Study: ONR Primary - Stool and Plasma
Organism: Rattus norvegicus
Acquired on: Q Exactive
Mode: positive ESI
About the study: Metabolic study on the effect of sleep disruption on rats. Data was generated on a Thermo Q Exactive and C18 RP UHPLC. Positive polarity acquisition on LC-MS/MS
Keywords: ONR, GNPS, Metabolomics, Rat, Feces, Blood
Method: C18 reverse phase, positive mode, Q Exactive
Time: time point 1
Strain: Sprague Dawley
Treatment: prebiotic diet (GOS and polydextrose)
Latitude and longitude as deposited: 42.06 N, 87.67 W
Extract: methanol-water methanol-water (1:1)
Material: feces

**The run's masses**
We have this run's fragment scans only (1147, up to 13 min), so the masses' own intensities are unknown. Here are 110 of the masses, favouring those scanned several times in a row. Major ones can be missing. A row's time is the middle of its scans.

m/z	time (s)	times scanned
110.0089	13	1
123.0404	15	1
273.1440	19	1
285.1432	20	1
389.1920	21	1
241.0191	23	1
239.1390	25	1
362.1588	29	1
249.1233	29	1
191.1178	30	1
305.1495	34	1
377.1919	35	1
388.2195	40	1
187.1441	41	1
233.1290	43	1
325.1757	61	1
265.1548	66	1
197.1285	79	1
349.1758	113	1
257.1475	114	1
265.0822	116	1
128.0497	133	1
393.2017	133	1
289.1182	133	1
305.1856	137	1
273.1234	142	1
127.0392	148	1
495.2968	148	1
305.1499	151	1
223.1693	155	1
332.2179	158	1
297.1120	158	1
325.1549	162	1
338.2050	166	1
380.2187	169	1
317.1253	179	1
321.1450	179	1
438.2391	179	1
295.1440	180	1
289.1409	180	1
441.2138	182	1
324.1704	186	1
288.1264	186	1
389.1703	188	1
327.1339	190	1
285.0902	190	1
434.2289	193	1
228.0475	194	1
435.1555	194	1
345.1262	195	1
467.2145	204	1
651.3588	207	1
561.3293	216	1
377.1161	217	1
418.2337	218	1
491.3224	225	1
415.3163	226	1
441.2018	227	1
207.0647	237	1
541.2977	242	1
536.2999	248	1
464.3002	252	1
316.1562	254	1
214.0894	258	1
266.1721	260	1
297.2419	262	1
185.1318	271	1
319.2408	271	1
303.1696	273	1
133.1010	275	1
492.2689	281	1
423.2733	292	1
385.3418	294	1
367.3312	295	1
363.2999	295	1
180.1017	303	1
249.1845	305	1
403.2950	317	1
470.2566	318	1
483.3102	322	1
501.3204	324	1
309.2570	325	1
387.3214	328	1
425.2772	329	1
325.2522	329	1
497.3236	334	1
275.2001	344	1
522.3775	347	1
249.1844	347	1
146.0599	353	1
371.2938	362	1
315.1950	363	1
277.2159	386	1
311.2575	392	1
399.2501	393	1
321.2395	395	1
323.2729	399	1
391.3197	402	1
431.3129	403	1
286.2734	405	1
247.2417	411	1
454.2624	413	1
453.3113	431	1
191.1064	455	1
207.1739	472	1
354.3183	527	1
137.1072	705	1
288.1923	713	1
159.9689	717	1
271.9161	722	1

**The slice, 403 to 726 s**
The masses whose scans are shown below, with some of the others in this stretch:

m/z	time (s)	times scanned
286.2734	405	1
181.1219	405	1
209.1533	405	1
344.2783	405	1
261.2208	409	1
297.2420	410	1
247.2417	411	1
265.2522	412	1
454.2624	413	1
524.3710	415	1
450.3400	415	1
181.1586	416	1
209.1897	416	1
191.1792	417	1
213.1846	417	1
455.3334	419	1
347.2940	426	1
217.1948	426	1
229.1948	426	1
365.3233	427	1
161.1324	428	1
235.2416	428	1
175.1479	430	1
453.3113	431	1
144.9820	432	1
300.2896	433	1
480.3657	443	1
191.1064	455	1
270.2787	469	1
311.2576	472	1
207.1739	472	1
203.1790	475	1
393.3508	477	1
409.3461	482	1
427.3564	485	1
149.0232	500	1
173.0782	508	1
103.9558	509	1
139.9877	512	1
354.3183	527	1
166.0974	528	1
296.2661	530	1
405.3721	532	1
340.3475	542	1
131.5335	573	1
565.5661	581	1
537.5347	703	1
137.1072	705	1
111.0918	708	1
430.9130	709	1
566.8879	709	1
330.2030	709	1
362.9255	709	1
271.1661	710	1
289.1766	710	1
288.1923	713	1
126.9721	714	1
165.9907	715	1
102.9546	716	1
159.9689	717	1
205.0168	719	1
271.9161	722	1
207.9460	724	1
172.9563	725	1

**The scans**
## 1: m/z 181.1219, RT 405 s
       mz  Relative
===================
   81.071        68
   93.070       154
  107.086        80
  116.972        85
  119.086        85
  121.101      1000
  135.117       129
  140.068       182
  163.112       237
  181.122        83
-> The ion is C11H17O2+.
Fragment ions:
81.071 = C6H9+ (loss of C5H8O2)
93.070 = C7H9+ (loss of C4H8O2)
107.086 = C8H11+ (loss of C3H6O2)
119.086 = C9H11+ (loss of C2H6O2)
121.101 = C9H13+ (loss of C2H4O2)
135.117 = C10H15+ (loss of CH2O2)
163.112 = C11H15O+ (loss of H2O)
181.122 = precursor

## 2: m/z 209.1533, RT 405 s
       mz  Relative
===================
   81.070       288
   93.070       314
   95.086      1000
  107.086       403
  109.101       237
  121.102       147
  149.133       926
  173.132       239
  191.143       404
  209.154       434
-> The ion is C13H21O2+.
Fragment ions:
81.070 = C6H9+ (loss of C7H12O2)
93.070 = C7H9+ (loss of C6H12O2)
95.086 = C7H11+ (loss of C6H10O2)
107.086 = C8H11+ (loss of C5H10O2)
109.101 = C8H13+ (loss of C5H8O2)
121.102 = C9H13+ (loss of C4H8O2)
149.133 = C11H17+ (loss of C2H4O2)
173.132 = C13H17+ (loss of 2 H2O)
191.143 = C13H19O+ (loss of H2O)
209.154 = precursor

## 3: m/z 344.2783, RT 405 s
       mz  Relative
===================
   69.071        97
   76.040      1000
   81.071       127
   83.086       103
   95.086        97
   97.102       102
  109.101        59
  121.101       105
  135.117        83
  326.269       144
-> The ion is C19H38NO4+.
Fragment ions:
69.071 = C5H9+
76.040 = C2H6NO2+
81.071 = C6H9+
83.086 = C6H11+
95.086 = C7H11+
97.102 = C7H13+
109.101 = C8H13+
121.101 = C9H13+
135.117 = C10H15+
326.269 = C19H36NO3+ (loss of H2O)

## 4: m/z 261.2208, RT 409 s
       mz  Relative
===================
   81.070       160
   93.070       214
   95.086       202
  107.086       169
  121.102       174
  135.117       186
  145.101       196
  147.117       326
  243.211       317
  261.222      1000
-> The ion is C18H29O+.
Fragment ions:
81.070 = C6H9+ (loss of C12H20O)
93.070 = C7H9+ (loss of C11H20O)
95.086 = C7H11+ (loss of C11H18O)
107.086 = C8H11+ (loss of C10H18O)
121.102 = C9H13+ (loss of C9H16O)
135.117 = C10H15+ (loss of C8H14O)
145.101 = C11H13+ (loss of C7H16O)
147.117 = C11H15+ (loss of C7H14O)
243.211 = C18H27+ (loss of H2O)
261.222 = precursor

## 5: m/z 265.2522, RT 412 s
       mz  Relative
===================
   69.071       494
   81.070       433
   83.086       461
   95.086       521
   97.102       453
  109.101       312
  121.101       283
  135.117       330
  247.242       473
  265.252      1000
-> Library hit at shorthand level: FA 18:1 | C18H34O2 | [M+H-H2O]+.
Fragment ions:
69.071 = C5H9+ (loss of C13H24O)
81.070 = C6H9+ (loss of C12H24O)
83.086 = C6H11+ (loss of C12H22O)
95.086 = C7H11+ (loss of C11H22O)
97.102 = C7H13+ (loss of C11H20O)
109.101 = C8H13+ (loss of C10H20O)
121.101 = C9H13+ (loss of C9H20O)
135.117 = C10H15+ (loss of C8H18O)
247.242 = C18H31+ (loss of H2O)
265.252 = precursor

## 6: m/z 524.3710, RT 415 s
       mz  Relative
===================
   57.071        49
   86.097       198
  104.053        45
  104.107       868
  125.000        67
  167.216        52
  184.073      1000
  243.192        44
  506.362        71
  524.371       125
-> Lipid: LPC 18:0 (C26H54NO7P, [M+H]+).
Fragment ions:
57.071 = C4H9+
86.097 = C5H12N+
104.107 = C5H14NO+
125.000 = C2H6O4P+
184.073 = C5H15NO4P+
506.362 = C26H53NO6P+ (loss of H2O)
524.371 = precursor

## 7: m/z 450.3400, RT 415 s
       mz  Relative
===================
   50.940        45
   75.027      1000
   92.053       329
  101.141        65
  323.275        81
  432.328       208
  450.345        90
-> Likely formula C27H47NO2S ([M+H]+, ion C27H48NO2S+). Class: Steroids and steroid derivatives.
Structure candidates for C27H47NO2S [M+H]+, most likely first:
CSCCNC(=O)CCC(C)C1CCC2C3CCC4CC(O)CCC4(C)C3CCC12C (in silico) (21%)
something else (79%)
Fragment ions:
75.027 = C3H7S+
92.053 = C3H10NS+
323.275 = C24H35+
450.345 = precursor

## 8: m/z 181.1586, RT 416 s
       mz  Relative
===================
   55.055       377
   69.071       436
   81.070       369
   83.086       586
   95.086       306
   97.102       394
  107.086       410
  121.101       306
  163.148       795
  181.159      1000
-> The ion is C12H21O+.
Fragment ions:
55.055 = C4H7+ (loss of C8H14O)
69.071 = C5H9+ (loss of C7H12O)
81.070 = C6H9+ (loss of C6H12O)
83.086 = C6H11+ (loss of C6H10O)
95.086 = C7H11+ (loss of C5H10O)
97.102 = C7H13+ (loss of C5H8O)
107.086 = C8H11+ (loss of C4H10O)
121.101 = C9H13+ (loss of C3H8O)
163.148 = C12H19+ (loss of H2O)
181.159 = precursor

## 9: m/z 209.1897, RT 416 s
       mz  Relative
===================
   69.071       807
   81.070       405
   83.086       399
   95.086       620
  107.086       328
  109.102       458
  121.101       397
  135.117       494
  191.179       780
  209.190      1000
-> The ion is C14H25O+.
Fragment ions:
69.071 = C5H9+ (loss of C9H16O)
81.070 = C6H9+ (loss of C8H16O)
83.086 = C6H11+ (loss of C8H14O)
95.086 = C7H11+ (loss of C7H14O)
107.086 = C8H11+ (loss of C6H14O)
109.102 = C8H13+ (loss of C6H12O)
121.101 = C9H13+ (loss of C5H12O)
135.117 = C10H15+ (loss of C4H10O)
191.179 = C14H23+ (loss of H2O)
209.190 = precursor

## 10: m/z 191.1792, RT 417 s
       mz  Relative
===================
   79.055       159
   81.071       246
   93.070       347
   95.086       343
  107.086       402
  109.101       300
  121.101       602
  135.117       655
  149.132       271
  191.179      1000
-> The ion is C14H23+.
Fragment ions:
79.055 = C6H7+ (loss of C8H16)
81.071 = C6H9+ (loss of C8H14)
93.070 = C7H9+ (loss of C7H14)
95.086 = C7H11+ (loss of C7H12)
107.086 = C8H11+ (loss of C6H12)
109.101 = C8H13+ (loss of C6H10)
121.101 = C9H13+ (loss of C5H10)
135.117 = C10H15+ (loss of C4H8)
149.132 = C11H17+ (loss of C3H6)
191.179 = precursor

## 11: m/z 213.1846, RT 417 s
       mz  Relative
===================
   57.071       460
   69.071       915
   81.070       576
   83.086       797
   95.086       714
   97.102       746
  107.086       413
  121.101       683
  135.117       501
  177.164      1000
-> The ion is C13H25O2+.
Structure candidates, most likely first:
13-Hydroxytridecanoic acid, O=C(O)CCCCCCCCCCCCO as [M+H-H2O]+ (4%)
delta-Tridecalactone, CCCCCCCCC1CCCC(=O)O1 as [M+H]+ (4%)
8-hydroxytridecanoic acid, CCCCCC(O)CCCCCCC(=O)O as [M+H-H2O]+ (3%)
something else (89%)
Fragment ions:
57.071 = C4H9+ (loss of C9H16O2)
69.071 = C5H9+ (loss of C8H16O2)
81.070 = C6H9+ (loss of C7H16O2)
83.086 = C6H11+ (loss of C7H14O2)
95.086 = C7H11+ (loss of C6H14O2)
97.102 = C7H13+ (loss of C6H12O2)
107.086 = C8H11+
135.117 = C10H15+
177.164 = C13H21+ (loss of 2 H2O)

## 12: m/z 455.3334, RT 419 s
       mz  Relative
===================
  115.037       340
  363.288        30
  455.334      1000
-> Likely formula C24H48O6 ([M+Na]+, ion C24H48NaO6+).
Fragment ions:
115.037 = C3H8NaO3+
363.288 = C21H40NaO3+ (loss of C3H8O3)
455.334 = precursor

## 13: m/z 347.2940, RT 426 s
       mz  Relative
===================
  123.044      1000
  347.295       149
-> The ion is C23H39O2+.
Structure candidates for C23H38O2 [M+H]+, most likely first:
2-heptadecylcyclohexa-2,5-diene-1,4-dione, CCCCCCCCCCCCCCCCCC1=CC(=O)C=CC1=O (28%)
4-[(Z)-heptadec-10-enyl]benzene-1,2-diol, CCCCCCC=CCCCCCCCCCc1ccc(O)c(O)c1 (9%)
heptadecenylresorcinol, CCCCCCCCCCCCCCCC=Cc1c(O)cccc1O (3%)
something else (60%)
Fragment ions:
123.044 = C7H7O2+
347.295 = precursor

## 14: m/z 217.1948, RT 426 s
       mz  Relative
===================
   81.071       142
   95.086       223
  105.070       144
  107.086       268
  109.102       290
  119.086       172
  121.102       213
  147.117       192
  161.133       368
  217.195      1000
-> The ion is C16H25+.
Fragment ions:
81.071 = C6H9+ (loss of C10H16)
95.086 = C7H11+ (loss of C9H14)
105.070 = C8H9+ (loss of C8H16)
107.086 = C8H11+ (loss of C8H14)
109.102 = C8H13+ (loss of C8H12)
119.086 = C9H11+ (loss of C7H14)
121.102 = C9H13+ (loss of C7H12)
147.117 = C11H15+ (loss of C5H10)
161.133 = C12H17+ (loss of C4H8)
217.195 = precursor

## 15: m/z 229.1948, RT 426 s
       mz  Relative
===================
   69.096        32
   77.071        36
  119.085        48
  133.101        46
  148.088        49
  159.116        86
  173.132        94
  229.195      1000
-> The ion is C17H25+.
Fragment ions:
119.085 = C9H11+ (loss of C8H14)
133.101 = C10H13+ (loss of C7H12)
159.116 = C12H15+ (loss of C5H10)
173.132 = C13H17+ (loss of C4H8)
229.195 = precursor

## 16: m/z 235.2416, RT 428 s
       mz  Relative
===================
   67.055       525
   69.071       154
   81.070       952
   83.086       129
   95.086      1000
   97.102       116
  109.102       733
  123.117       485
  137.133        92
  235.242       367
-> The ion is C17H31+.
Structure candidates, most likely first:
heptadeca-8,10-dien-7-ol, CCCCCCC=CC=CC(O)CCCCCC as [M+H-H2O]+ (12%)
heptadeca-9,11-dien-8-ol, CCCCCC=CC=CC(O)CCCCCCC as [M+H-H2O]+ (12%)
heptadeca-7,9-dien-6-ol, CCCCCCCC=CC=CC(O)CCCCC as [M+H-H2O]+ (12%)
3Z,6Z,9Z-Heptadecatriene, CCC=CCC=CCC=CCCCCCCC as [M+H]+ (8%)
something else (56%)
Fragment ions:
67.055 = C5H7+ (loss of C12H24)
69.071 = C5H9+ (loss of C12H22)
81.070 = C6H9+ (loss of C11H22)
83.086 = C6H11+ (loss of C11H20)
95.086 = C7H11+ (loss of C10H20)
97.102 = C7H13+ (loss of C10H18)
109.102 = C8H13+ (loss of C9H18)
123.117 = C9H15+ (loss of C8H16)
137.133 = C10H17+ (loss of C7H14)
235.242 = precursor

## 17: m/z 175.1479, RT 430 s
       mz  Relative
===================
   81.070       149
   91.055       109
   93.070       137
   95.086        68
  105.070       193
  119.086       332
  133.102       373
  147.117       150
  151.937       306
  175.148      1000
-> The ion is C13H19+.
Fragment ions:
81.070 = C6H9+ (loss of C7H10)
91.055 = C7H7+ (loss of C6H12)
93.070 = C7H9+ (loss of C6H10)
95.086 = C7H11+ (loss of C6H8)
105.070 = C8H9+ (loss of C5H10)
119.086 = C9H11+ (loss of C4H8)
133.102 = C10H13+ (loss of C3H6)
147.117 = C11H15+ (loss of C2H4)
175.148 = precursor

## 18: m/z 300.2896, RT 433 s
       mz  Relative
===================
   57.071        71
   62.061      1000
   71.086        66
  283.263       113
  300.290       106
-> Putatively Palmitoylethanolamide (C18H37NO2, [M+H]+): CCCCCCCCCCCCCCCC(=O)NCCO Lipid shorthand: NAE 16:0. The spectrum does not place double bonds or branches.
Fragment ions:
57.071 = C4H9+
62.061 = C2H8NO+
71.086 = C5H11+
283.263 = C18H35O2+ (loss of NH3)
300.290 = precursor

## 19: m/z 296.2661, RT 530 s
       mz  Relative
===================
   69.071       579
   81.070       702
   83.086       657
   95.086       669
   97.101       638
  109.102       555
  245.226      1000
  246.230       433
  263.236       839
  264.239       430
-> Likely the lipid FA 18:2 methyl ester (C19H34O2, [M+H]+). What was isolated is the M+1 isotope of that ion.

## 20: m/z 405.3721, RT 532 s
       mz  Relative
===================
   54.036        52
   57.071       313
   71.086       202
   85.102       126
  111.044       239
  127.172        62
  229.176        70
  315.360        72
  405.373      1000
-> Tentatively 5-henicosylbenzene-1,3-diol, CCCCCCCCCCCCCCCCCCCCCc1cc(O)cc(O)c1 or a related isomer (C27H48O2, [M+H]+). Class: Phenols.
Fragment ions:
57.071 = C4H9+
71.086 = C5H11+
85.102 = C6H13+
111.044 = C6H7O2+
405.373 = precursor

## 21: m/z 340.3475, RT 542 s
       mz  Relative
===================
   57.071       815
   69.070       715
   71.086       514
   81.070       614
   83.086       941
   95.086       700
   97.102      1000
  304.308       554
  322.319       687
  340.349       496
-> By mass alone: 97.102 C7H13+, 95.086 C7H11+, 83.086 C6H11+, 81.070 C6H9+, 71.086 C5H11+, 69.070 C5H9+.

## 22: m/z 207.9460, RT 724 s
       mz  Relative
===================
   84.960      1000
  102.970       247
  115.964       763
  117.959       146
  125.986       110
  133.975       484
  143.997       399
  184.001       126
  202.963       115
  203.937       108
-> Likely inorganic or metal-containing ion.

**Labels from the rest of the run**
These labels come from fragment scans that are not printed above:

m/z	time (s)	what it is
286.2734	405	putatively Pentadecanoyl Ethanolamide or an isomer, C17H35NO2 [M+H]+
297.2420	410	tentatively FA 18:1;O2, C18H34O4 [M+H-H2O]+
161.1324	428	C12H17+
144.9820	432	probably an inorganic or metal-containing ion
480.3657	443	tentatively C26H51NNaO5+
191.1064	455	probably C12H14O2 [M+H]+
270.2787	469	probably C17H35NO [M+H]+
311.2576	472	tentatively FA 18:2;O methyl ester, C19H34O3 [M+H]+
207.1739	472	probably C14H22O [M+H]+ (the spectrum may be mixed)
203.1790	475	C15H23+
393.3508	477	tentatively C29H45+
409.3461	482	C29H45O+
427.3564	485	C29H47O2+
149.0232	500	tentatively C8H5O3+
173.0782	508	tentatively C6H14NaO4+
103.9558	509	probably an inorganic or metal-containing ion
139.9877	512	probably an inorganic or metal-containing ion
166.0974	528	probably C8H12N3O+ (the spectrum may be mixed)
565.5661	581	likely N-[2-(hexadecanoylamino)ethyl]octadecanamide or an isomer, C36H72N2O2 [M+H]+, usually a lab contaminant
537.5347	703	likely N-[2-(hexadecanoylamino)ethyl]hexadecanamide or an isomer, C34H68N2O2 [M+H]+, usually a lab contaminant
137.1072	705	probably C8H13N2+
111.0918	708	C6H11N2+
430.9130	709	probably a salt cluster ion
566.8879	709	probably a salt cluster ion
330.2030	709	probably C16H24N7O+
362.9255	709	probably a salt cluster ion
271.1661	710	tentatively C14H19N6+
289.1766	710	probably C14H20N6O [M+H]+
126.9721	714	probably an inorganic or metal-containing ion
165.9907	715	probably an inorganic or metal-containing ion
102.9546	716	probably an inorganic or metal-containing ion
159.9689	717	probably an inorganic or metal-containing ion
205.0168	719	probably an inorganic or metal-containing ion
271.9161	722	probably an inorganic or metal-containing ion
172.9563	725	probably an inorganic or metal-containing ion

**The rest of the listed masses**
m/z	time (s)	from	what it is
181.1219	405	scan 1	C11H17O2+
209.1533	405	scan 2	C13H21O2+
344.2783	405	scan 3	C19H38NO4+
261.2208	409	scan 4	C18H29O+
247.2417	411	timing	probably [M+H-2H2O]+ of the molecule that gives 265.2522 (putatively FA 18:1)
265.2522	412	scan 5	putatively FA 18:1, C18H34O2 [M+H-H2O]+
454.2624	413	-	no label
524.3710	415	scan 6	LPC 18:0, C26H54NO7P [M+H]+
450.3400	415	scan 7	probably C27H47NO2S [M+H]+
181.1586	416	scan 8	C12H21O+
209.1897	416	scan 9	C14H25O+
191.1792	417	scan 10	C14H23+
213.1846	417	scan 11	C13H25O2+
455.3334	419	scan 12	probably C24H48O6 [M+Na]+
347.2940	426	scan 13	C23H39O2+
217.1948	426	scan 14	C16H25+
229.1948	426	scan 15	C17H25+
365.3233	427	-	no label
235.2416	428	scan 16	C17H31+
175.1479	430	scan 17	C13H19+
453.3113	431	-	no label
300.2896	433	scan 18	putatively Palmitoylethanolamide or an isomer, C18H37NO2 [M+H]+
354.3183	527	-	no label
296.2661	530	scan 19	perhaps an isotope peak of C19H35O2+
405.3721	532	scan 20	tentatively 5-henicosylbenzene-1,3-diol or an isomer, C27H48O2 [M+H]+
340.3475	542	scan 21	no label
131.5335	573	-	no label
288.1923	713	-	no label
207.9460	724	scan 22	probably an inorganic or metal-containing ion

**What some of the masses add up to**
- At 412 s, 2 masses probably come from one molecule, putatively FA 18:1 (C18H34O2): 265.2522 [M+H-H2O]+ and 247.2417 [M+H-2H2O]+.